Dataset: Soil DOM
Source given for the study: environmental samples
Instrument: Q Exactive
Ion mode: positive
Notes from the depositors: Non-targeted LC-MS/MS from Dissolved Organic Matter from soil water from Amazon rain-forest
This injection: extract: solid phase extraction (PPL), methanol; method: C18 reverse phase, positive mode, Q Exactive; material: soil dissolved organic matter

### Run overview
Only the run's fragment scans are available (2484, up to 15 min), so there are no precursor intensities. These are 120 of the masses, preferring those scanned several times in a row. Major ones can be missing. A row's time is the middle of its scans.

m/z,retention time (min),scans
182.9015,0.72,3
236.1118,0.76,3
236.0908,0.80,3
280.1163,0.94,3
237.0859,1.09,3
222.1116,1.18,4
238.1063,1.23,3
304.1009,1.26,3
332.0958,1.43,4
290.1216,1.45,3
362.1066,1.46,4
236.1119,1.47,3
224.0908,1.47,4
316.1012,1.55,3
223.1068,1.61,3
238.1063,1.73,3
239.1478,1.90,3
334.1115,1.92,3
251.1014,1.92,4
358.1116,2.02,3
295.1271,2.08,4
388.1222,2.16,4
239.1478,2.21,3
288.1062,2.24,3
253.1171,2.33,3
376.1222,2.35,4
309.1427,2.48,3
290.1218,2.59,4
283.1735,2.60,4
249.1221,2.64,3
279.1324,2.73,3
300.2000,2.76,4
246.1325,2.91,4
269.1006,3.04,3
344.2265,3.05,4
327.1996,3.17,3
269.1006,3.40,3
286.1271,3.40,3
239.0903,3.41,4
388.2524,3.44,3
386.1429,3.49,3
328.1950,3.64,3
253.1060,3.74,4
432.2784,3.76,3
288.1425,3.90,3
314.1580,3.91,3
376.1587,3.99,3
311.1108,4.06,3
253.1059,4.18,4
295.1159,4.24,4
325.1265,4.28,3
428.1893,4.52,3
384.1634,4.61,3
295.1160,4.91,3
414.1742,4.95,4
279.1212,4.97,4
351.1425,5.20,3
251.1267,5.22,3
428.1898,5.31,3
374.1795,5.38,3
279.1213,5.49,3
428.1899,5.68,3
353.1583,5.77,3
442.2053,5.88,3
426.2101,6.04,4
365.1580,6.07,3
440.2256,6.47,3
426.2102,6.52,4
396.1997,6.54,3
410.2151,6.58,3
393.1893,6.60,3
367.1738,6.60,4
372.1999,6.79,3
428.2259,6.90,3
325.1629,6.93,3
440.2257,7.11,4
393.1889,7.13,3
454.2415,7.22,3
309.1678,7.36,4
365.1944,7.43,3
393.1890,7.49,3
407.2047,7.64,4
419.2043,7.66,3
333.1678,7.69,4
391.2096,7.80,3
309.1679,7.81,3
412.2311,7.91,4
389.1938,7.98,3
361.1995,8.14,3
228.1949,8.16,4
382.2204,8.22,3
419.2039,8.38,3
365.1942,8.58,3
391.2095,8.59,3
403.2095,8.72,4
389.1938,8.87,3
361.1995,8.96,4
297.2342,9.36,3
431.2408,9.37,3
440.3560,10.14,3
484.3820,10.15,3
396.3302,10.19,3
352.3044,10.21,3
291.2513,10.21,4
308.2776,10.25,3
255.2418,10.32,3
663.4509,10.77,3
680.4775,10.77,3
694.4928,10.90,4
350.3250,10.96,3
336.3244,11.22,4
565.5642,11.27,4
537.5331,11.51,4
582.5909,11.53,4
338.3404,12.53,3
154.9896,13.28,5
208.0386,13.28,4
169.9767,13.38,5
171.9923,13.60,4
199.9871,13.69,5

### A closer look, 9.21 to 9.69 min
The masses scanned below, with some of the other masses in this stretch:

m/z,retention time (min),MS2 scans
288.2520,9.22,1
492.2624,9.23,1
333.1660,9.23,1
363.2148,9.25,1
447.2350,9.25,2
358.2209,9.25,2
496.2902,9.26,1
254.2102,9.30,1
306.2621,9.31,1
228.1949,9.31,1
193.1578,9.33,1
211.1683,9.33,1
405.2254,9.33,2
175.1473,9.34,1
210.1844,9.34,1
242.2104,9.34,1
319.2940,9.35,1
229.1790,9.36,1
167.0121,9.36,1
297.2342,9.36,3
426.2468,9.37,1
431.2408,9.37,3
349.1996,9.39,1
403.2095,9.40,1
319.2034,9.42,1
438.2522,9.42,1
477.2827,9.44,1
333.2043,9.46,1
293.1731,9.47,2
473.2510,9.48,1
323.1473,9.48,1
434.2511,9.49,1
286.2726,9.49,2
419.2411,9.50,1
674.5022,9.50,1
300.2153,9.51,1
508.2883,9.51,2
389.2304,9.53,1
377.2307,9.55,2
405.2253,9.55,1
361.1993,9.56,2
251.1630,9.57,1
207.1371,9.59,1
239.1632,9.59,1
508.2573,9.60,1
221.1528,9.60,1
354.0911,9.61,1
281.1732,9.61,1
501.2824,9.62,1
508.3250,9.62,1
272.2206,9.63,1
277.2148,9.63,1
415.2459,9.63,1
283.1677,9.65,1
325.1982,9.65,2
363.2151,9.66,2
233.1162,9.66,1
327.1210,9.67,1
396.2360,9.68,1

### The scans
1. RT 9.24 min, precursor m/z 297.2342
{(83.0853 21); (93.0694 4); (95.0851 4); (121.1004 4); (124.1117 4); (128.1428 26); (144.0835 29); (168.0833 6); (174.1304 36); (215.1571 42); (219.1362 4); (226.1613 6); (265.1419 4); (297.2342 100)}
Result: Low-mass fragments fit 128.1428 C8H18N+, 124.1117 C8H14N+, 121.1004 C9H13+, 95.0851 C7H11+, 93.0694 C7H9+, 83.0853 C6H11+. Ranked ion formulas (unconfirmed): C17H33N2S+, score 0.45.

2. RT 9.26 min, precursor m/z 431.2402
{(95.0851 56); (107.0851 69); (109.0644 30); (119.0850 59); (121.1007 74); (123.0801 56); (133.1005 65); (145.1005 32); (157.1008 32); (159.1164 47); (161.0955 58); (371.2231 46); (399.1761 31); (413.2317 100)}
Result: Composition C25H35O6+; not identified further.
Peaks:
  95.0851 C7H11+
  107.0851 C8H11+
  109.0644 C7H9O+
  119.0850 C9H11+
  121.1007 C9H13+
  123.0801 C8H11O+
  133.1005 C10H13+
  145.1005 C11H13+
  157.1008 C12H13+
  159.1164 C12H15+
  161.0955 C11H13O+
  413.2317 C25H33O5+ loss of H2O

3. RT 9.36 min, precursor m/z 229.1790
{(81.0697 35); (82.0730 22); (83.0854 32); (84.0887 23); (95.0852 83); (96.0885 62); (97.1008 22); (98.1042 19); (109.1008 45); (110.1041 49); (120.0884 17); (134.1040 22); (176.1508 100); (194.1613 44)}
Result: Ion C13H25O3+, likely [M+H]+ of C13H24O3; structure open. Much of the strong signal is not assigned to this ion.

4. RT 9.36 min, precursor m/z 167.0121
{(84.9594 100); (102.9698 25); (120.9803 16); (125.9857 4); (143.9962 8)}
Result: Likely inorganic or metal-containing ion.

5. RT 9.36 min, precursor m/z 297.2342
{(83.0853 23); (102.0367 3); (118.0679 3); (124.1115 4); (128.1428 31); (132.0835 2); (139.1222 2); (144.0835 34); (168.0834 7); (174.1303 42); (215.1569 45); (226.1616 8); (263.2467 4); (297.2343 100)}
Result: Low-mass fragments fit 128.1428 C8H18N+, 124.1115 C8H14N+, 83.0853 C6H11+. Ranked ion formulas (unconfirmed): C17H33N2S+, score 0.48.

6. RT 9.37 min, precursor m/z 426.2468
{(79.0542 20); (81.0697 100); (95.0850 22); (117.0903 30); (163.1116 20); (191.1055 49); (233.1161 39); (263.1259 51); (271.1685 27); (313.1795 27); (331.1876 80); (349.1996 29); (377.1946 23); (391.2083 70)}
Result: Ion C22H36NO7+, likely [M+NH4]+ of C22H32O7; structure open.
Peaks:
  79.0542 C6H7+
  81.0697 C6H9+
  95.0850 C7H11+
  117.0903 C6H13O2+
  163.1116 C11H15O+
  191.1055 C12H15O2+
  233.1161 C14H17O3+ loss of C8H19NO4
  263.1259 C15H19O4+ loss of C7H17NO3
  313.1795 C20H25O3+
  349.1996 C20H29O5+ loss of C2H7NO2
  377.1946 C21H29O6+
Structure candidates for C22H32O7 [M+NH4]+, most likely first:
  CC(=O)OC1C(O)C2C(C)C3=CC(=O)OC3(O)CC2C2(C)CCCC(C)(CO)C12 0.13
  something else 0.87

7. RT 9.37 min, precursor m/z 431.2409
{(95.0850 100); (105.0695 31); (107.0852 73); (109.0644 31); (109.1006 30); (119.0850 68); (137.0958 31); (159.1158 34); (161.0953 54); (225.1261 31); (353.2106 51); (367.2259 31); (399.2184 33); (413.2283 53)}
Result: Composition C25H35O6+; not identified further.
Peaks:
  95.0850 C7H11+
  105.0695 C8H9+
  107.0852 C8H11+
  109.0644 C7H9O+
  109.1006 C8H13+
  119.0850 C9H11+
  137.0958 C9H13O+
  159.1158 C12H15+
  161.0953 C11H13O+
  225.1261 C16H17O+
  353.2106 C23H29O3+ loss of C2H6O3
  367.2259 C24H31O3+ loss of CH2O2 + H2O

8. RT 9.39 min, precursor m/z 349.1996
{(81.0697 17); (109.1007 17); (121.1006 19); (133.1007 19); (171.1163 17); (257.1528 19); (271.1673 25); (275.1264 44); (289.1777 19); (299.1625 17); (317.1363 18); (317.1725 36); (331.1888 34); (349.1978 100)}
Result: Composition C20H29O5+; not identified further.
Peaks:
  81.0697 C6H9+
  109.1007 C8H13+
  121.1006 C9H13+
  133.1007 C10H13+
  171.1163 C13H15+ loss of C7H14O5
  257.1528 C17H21O2+ loss of C3H8O3
  271.1673 C18H23O2+ loss of C2H6O3
  275.1264 C16H19O4+ loss of C4H10O
  289.1777 C18H25O3+ loss of C2H4O2
  299.1625 C19H23O3+
  317.1725 C19H25O4+ loss of CH4O
  331.1888 C20H27O4+ loss of H2O
  349.1978 C20H29O5+ (precursor)

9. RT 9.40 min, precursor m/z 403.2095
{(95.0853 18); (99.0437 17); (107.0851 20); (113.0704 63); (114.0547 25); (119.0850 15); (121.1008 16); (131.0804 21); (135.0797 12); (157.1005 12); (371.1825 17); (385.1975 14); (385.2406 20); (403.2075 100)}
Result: Composition C23H31O6+; not identified further.
Peaks:
  95.0853 C7H11+
  99.0437 C5H7O2+
  107.0851 C8H11+
  119.0850 C9H11+
  121.1008 C9H13+
  135.0797 C9H11O+
  157.1005 C12H13+
  371.1825 C22H27O5+ loss of CH4O
  403.2075 C23H31O6+ (precursor)

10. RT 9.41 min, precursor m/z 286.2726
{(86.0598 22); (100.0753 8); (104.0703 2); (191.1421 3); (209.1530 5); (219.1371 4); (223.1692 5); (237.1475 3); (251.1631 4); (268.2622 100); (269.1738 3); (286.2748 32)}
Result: Ion C17H36NO2+, likely [M+H]+ of C17H35NO2; structure open.
Peaks:
  86.0598 C4H8NO+
  100.0753 C5H10NO+ loss of C12H26O
  268.2622 C17H34NO+ loss of H2O
  286.2748 C17H36NO2+ (precursor)

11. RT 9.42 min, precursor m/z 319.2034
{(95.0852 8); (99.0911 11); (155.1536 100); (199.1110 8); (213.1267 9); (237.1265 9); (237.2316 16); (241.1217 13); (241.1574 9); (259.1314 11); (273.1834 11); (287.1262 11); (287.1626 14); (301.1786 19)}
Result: Low-mass fragments fit 155.1536 C9H19N2+, 99.0911 C5H11N2+, 95.0852 C7H11+.

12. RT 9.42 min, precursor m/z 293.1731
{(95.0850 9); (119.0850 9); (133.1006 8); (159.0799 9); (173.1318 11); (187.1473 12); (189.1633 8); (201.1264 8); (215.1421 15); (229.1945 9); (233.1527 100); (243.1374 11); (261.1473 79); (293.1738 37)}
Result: Composition C17H25O4+; not identified further.
Peaks:
  95.0850 C7H11+ loss of C10H14O4
  119.0850 C9H11+ loss of C8H14O4
  133.1006 C10H13+ loss of C7H12O4
  159.0799 C11H11O+ loss of C6H14O3
  173.1318 C13H17+ loss of C4H8O4
  187.1473 C14H19+ loss of C3H6O4
  189.1633 C14H21+ loss of C3H4O4
  201.1264 C14H17O+ loss of C3H8O3
  215.1421 C15H19O+ loss of C2H6O3
  233.1527 C15H21O2+ loss of C2H4O2
  243.1374 C16H19O2+
  261.1473 C16H21O3+ loss of CH4O
  293.1738 C17H25O4+ (precursor)

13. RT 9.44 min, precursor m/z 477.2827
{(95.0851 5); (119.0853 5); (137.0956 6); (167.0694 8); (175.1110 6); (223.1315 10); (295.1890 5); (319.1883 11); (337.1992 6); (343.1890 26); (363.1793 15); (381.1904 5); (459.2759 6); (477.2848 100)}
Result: Composition C27H41O7+; not identified further.
Peaks:
  95.0851 C7H11+
  119.0853 C9H11+
  137.0956 C9H13O+
  167.0694 C9H11O3+
  175.1110 C12H15O+
  223.1315 C13H19O3+
  295.1890 C17H27O4+ loss of C10H14O3
  319.1883 C19H27O4+ loss of C8H14O3
  337.1992 C19H29O5+ loss of C8H12O2
  343.1890 C21H27O4+ loss of C6H14O3
  363.1793 C20H27O6+ loss of C7H14O
  381.1904 C20H29O7+ loss of C7H12
  477.2848 C27H41O7+ (precursor)

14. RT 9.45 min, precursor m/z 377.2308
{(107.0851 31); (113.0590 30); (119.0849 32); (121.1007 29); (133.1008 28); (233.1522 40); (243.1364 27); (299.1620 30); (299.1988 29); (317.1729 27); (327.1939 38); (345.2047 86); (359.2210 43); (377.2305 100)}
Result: Composition C22H33O5+; not identified further.
Peaks:
  107.0851 C8H11+
  113.0590 C6H9O2+
  119.0849 C9H11+
  121.1007 C9H13+
  133.1008 C10H13+
  233.1522 C15H21O2+ loss of C7H12O3
  243.1364 C16H19O2+ loss of C6H14O3
  299.1620 C19H23O3+
  299.1988 C20H27O2+ loss of C2H6O3
  317.1729 C19H25O4+ loss of C3H8O
  327.1939 C21H27O3+
  345.2047 C21H29O4+ loss of CH4O
  359.2210 C22H31O4+ loss of H2O
  377.2305 C22H33O5+ (precursor)

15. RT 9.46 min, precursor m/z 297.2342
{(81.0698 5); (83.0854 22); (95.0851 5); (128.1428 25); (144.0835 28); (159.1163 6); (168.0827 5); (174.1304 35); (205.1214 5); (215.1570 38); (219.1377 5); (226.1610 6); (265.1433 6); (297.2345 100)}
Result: Low-mass fragments fit 128.1428 C8H18N+, 95.0851 C7H11+, 83.0854 C6H11+, 81.0698 C6H9+. Ranked ion formulas (unconfirmed): C17H33N2S+, score 0.35.

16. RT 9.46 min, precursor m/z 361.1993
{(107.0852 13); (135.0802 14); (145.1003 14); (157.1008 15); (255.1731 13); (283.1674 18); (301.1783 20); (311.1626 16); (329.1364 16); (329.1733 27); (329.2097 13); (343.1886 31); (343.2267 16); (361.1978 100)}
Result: Composition C21H29O5+; not identified further.
Peaks:
  107.0852 C8H11+
  135.0802 C9H11O+
  145.1003 C11H13+
  157.1008 C12H13+
  255.1731 C18H23O+ loss of C3H6O4
  283.1674 C19H23O2+ loss of C2H6O3
  301.1783 C19H25O3+ loss of C2H4O2
  311.1626 C20H23O3+
  329.1733 C20H25O4+ loss of CH4O
  343.1886 C21H27O4+ loss of H2O
  361.1978 C21H29O5+ (precursor)

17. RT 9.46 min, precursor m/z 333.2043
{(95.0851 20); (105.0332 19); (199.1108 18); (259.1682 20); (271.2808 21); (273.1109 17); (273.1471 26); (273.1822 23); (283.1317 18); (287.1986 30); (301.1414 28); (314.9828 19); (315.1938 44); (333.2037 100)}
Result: Composition C20H29O4+; not identified further.
Peaks:
  95.0851 C7H11+
  105.0332 C7H5O+
  199.1108 C14H15O+ loss of C6H14O3
  259.1682 C17H23O2+ loss of C3H6O2
  273.1471 C17H21O3+ loss of C3H8O
  287.1986 C19H27O2+ loss of CH2O2
  315.1938 C20H27O3+ loss of H2O
  333.2037 C20H29O4+ (precursor)

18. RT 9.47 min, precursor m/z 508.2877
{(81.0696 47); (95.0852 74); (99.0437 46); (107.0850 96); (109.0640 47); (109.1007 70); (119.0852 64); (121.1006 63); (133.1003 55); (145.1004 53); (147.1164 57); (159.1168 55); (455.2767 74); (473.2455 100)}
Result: Ion C27H42NO8+, likely [M+NH4]+ of C27H38O8; structure open. This scan alone may not settle the call.
Peaks:
  81.0696 C6H9+
  95.0852 C7H11+
  99.0437 C5H7O2+
  107.0850 C8H11+
  109.0640 C7H9O+
  109.1007 C8H13+
  119.0852 C9H11+
  121.1006 C9H13+
  133.1003 C10H13+
  145.1004 C11H13+
  147.1164 C11H15+
  159.1168 C12H15+

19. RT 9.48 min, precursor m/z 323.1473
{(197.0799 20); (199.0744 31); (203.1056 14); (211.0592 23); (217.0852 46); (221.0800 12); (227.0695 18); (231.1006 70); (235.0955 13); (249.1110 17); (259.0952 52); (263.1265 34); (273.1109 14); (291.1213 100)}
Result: [M+H]+ of C17H22O6; a weak lead is COC(=O)CCC(C)=CCC1=C(C)C(=O)C(OC)=C(OC)C1=O or something close to it.
Peaks:
  197.0799 C10H13O4+ loss of C7H10O2
  203.1056 C13H15O2+ loss of C4H8O4
  211.0592 C10H11O5+ loss of C7H12O
  217.0852 C13H13O3+ loss of C4H10O3
  221.0800 C12H13O4+ loss of C5H10O2
  227.0695 C14H11O3+
  231.1006 C14H15O3+ loss of C3H8O3
  235.0955 C13H15O4+ loss of C4H8O2
  249.1110 C14H17O4+ loss of C3H6O2
  259.0952 C15H15O4+
  263.1265 C15H19O4+ loss of C2H4O2
  273.1109 C16H17O4+
  291.1213 C16H19O5+ loss of CH4O
Structure candidates for C17H22O6 [M+H]+, most likely first:
  COC(=O)CCC(C)=CCC1=C(C)C(=O)C(OC)=C(OC)C1=O 0.35
  COC(=O)C1CCC(C2=C(C)C(=O)C(OC)=C(OC)C2=O)CC1 0.03
  something else 0.62

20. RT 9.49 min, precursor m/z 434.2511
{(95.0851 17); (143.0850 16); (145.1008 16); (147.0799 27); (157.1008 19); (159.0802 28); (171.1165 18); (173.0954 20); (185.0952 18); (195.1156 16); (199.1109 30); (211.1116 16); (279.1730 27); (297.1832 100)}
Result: Tentative composition C24H36NO6+.
Peaks:
  95.0851 C7H11+
  143.0850 C11H11+
  145.1008 C11H13+
  147.0799 C10H11O+
  157.1008 C12H13+
  159.0802 C11H11O+
  171.1165 C13H15+
  173.0954 C12H13O+
  185.0952 C13H13O+
  195.1156 C15H15+
  199.1109 C14H15O+
  211.1116 C15H15O+
  297.1832 C20H25O2+ loss of C4H11NO4

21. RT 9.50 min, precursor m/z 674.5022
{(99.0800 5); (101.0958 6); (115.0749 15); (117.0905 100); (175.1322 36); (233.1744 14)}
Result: [M+NH4]+ of C33H68O12, probably PPG (11), CC(O)COC(C)COC(C)COC(C)COC(C)COC(C)COC(C)COC(C)COC(C)COC(C)COC(C)CO. Class: Organooxygen compounds.
Peaks:
  99.0800 C6H11O+
  101.0958 C6H13O+
  115.0749 C6H11O2+
  117.0905 C6H13O2+
  175.1322 C9H19O3+
  233.1744 C12H25O4+
Structure candidates for C33H68O12 [M+NH4]+, most likely first:
  PPG (11), CC(O)COC(C)COC(C)COC(C)COC(C)COC(C)COC(C)COC(C)COC(C)COC(C)COC(C)CO 0.71
  something else 0.29

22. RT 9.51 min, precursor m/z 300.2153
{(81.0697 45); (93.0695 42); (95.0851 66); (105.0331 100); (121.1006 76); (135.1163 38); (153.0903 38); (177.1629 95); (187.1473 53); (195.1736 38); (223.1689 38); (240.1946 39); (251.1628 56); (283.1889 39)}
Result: Composition C16H30NO4+; not identified further.
Peaks:
  81.0697 C6H9+
  93.0695 C7H9+
  95.0851 C7H11+
  105.0331 C7H5O+
  121.1006 C9H13+ loss of C7H17NO4
  135.1163 C10H15+ loss of C6H15NO4
  153.0903 C9H13O2+ loss of C7H17NO2
  177.1629 C13H21+ loss of C3H9NO4
  187.1473 C14H19+
  195.1736 C13H23O+ loss of C3H7NO3
  223.1689 C14H23O2+ loss of C2H7NO2
  240.1946 C14H26NO2+ loss of C2H4O2
  251.1628 C15H23O3+
  283.1889 C16H27O4+ loss of NH3

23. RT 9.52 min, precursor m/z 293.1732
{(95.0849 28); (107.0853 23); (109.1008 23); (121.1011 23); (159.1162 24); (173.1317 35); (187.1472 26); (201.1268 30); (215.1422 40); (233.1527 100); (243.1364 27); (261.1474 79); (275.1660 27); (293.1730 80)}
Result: Composition C17H25O4+; not identified further.
Peaks:
  95.0849 C7H11+ loss of C10H14O4
  107.0853 C8H11+ loss of C9H14O4
  109.1008 C8H13+ loss of C9H12O4
  121.1011 C9H13+ loss of C8H12O4
  159.1162 C12H15+ loss of C5H10O4
  173.1317 C13H17+ loss of C4H8O4
  187.1472 C14H19+ loss of C3H6O4
  201.1268 C14H17O+ loss of C3H8O3
  215.1422 C15H19O+ loss of C2H6O3
  233.1527 C15H21O2+ loss of C2H4O2
  243.1364 C16H19O2+
  261.1474 C16H21O3+ loss of CH4O
  293.1730 C17H25O4+ (precursor)

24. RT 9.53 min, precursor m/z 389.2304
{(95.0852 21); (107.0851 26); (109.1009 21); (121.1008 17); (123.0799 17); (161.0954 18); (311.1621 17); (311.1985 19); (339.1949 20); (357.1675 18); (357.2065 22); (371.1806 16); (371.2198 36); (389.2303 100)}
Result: Composition C23H33O5+; not identified further.
Peaks:
  95.0852 C7H11+
  107.0851 C8H11+
  109.1009 C8H13+
  121.1008 C9H13+
  123.0799 C8H11O+
  161.0954 C11H13O+
  311.1621 C20H23O3+
  311.1985 C21H27O2+ loss of C2H6O3
  339.1949 C22H27O3+
  371.2198 C23H31O4+ loss of H2O
  389.2303 C23H33O5+ (precursor)

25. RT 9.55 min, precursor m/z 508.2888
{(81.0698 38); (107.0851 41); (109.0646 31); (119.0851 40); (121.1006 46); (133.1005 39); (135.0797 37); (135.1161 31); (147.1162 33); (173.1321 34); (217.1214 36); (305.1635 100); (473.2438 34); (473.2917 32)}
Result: Tentative composition C27H42NO8+.
Peaks:
  81.0698 C6H9+
  107.0851 C8H11+
  109.0646 C7H9O+
  119.0851 C9H11+
  121.1006 C9H13+
  133.1005 C10H13+
  135.0797 C9H11O+
  135.1161 C10H15+
  147.1162 C11H15+
  173.1321 C13H17+
  217.1214 C14H17O2+

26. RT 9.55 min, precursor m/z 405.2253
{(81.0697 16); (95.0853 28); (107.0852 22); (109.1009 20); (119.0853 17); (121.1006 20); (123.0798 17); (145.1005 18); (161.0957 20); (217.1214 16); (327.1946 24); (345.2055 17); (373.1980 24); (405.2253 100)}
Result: Ion C23H33O6+, likely [M+H]+ of C23H32O6; structure open.
Peaks:
  81.0697 C6H9+
  95.0853 C7H11+
  107.0852 C8H11+
  109.1009 C8H13+
  119.0853 C9H11+
  121.1006 C9H13+
  123.0798 C8H11O+
  145.1005 C11H13+
  161.0957 C11H13O+
  217.1214 C14H17O2+ loss of C9H16O4
  327.1946 C21H27O3+ loss of C2H6O3
  345.2055 C21H29O4+ loss of C2H4O2
  405.2253 C23H33O6+ (precursor)

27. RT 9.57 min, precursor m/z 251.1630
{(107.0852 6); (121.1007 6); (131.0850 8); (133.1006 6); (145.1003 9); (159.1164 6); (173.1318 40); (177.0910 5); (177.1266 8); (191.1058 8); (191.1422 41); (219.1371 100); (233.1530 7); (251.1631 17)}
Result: Composition C15H23O3+; not identified further.
Peaks:
  107.0852 C8H11+ loss of C7H12O3
  121.1007 C9H13+ loss of C6H10O3
  131.0850 C10H11+ loss of C5H12O3
  133.1006 C10H13+ loss of C5H10O3
  145.1003 C11H13+ loss of C4H10O3
  159.1164 C12H15+ loss of C3H8O3
  173.1318 C13H17+ loss of C2H6O3
  177.0910 C11H13O2+ loss of C4H10O
  177.1266 C12H17O+ loss of C3H6O2
  191.1058 C12H15O2+ loss of C3H8O
  191.1422 C13H19O+ loss of C2H4O2
  219.1371 C14H19O2+ loss of CH4O
  233.1530 C15H21O2+ loss of H2O
  251.1631 C15H23O3+ (precursor)

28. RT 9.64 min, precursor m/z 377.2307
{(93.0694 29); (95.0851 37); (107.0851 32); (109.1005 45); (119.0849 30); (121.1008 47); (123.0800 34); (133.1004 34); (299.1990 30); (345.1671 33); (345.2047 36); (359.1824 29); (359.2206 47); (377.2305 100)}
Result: Composition C22H33O5+; not identified further.
Peaks:
  93.0694 C7H9+
  95.0851 C7H11+
  107.0851 C8H11+
  109.1005 C8H13+
  119.0849 C9H11+
  121.1008 C9H13+
  123.0800 C8H11O+
  133.1004 C10H13+
  299.1990 C20H27O2+ loss of C2H6O3
  345.2047 C21H29O4+ loss of CH4O
  359.2206 C22H31O4+ loss of H2O
  377.2305 C22H33O5+ (precursor)

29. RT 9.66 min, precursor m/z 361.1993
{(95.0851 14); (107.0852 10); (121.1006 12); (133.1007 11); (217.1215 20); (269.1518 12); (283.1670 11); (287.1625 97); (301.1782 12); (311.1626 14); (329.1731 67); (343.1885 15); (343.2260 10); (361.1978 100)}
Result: Composition C21H29O5+; not identified further.
Peaks:
  95.0851 C7H11+
  107.0852 C8H11+
  121.1006 C9H13+
  133.1007 C10H13+
  217.1215 C14H17O2+ loss of C7H12O3
  269.1518 C18H21O2+ loss of C3H8O3
  287.1625 C18H23O3+ loss of C3H6O2
  301.1782 C19H25O3+ loss of C2H4O2
  311.1626 C20H23O3+
  329.1731 C20H25O4+ loss of CH4O
  343.1885 C21H27O4+ loss of H2O
  361.1978 C21H29O5+ (precursor)

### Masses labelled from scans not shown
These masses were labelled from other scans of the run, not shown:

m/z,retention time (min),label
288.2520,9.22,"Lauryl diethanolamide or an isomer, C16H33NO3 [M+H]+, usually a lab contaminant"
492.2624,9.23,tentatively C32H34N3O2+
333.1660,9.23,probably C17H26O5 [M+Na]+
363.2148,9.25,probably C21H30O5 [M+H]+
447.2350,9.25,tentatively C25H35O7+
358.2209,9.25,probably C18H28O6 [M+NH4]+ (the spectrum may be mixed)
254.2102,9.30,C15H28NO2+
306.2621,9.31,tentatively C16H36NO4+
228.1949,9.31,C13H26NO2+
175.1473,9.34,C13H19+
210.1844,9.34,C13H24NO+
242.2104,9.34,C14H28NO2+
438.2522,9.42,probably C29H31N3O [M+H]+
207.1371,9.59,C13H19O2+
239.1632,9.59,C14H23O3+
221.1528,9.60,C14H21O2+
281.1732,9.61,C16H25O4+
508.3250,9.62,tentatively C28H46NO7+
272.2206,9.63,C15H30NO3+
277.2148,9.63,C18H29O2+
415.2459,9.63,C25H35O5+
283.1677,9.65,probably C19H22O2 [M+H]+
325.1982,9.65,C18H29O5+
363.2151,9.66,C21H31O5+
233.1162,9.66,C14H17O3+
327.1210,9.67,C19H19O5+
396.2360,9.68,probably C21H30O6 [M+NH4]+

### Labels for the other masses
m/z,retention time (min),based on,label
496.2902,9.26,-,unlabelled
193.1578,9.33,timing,probably [M+H-2H2O]+ of the molecule that gives 229.1790 (C13H24O3)
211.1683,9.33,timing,probably [M+H-H2O]+ of the molecule that gives 229.1790 (C13H24O3)
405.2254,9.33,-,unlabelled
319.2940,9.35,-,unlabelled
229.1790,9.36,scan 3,probably C13H24O3 [M+H]+ (the spectrum may be mixed)
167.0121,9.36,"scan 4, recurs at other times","probably an inorganic or metal-containing ion (perhaps background, or a peak's tail)"
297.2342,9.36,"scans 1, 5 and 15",unlabelled
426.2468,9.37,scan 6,probably C22H32O7 [M+NH4]+
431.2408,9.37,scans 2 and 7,C25H35O6+
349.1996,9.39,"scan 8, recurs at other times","C20H29O5+ (perhaps background, or a peak's tail)"
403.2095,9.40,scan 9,C23H31O6+
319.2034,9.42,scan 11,unlabelled
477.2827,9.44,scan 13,C27H41O7+
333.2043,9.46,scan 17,C20H29O4+
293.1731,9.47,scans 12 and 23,C17H25O4+
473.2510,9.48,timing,probably [M+H-H2O]+ of the molecule that gives 508.2883 (C27H38O8)
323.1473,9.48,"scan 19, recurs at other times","tentatively COC(=O)CCC(C)=CCC1=C(C)C(=O)C(OC)=C(OC)C1=O or an isomer, C17H22O6 [M+H]+ (perhaps background, or a peak's tail)"
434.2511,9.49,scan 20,tentatively C24H36NO6+
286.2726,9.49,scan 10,probably C17H35NO2 [M+H]+
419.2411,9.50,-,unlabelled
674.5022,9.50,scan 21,"likely PPG (11), C33H68O12 [M+NH4]+, usually a lab contaminant"
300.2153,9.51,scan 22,C16H30NO4+
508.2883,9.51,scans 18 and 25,probably C27H38O8 [M+NH4]+
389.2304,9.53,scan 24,C23H33O5+
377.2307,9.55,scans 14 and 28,C22H33O5+
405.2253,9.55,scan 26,probably C23H32O6 [M+H]+
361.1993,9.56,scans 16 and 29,C21H29O5+
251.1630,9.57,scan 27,C15H23O3+
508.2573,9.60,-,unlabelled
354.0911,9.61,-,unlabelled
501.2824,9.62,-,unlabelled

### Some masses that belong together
- At 9.36 min, 3 masses probably come from one molecule, C13H24O3: 229.1790 [M+H]+, 211.1683 [M+H-H2O]+ and 193.1578 [M+H-2H2O]+.
- At 9.51 min, 2 masses probably come from one molecule, C27H38O8: 508.2883 [M+NH4]+ and 473.2510 [M+H-H2O]+.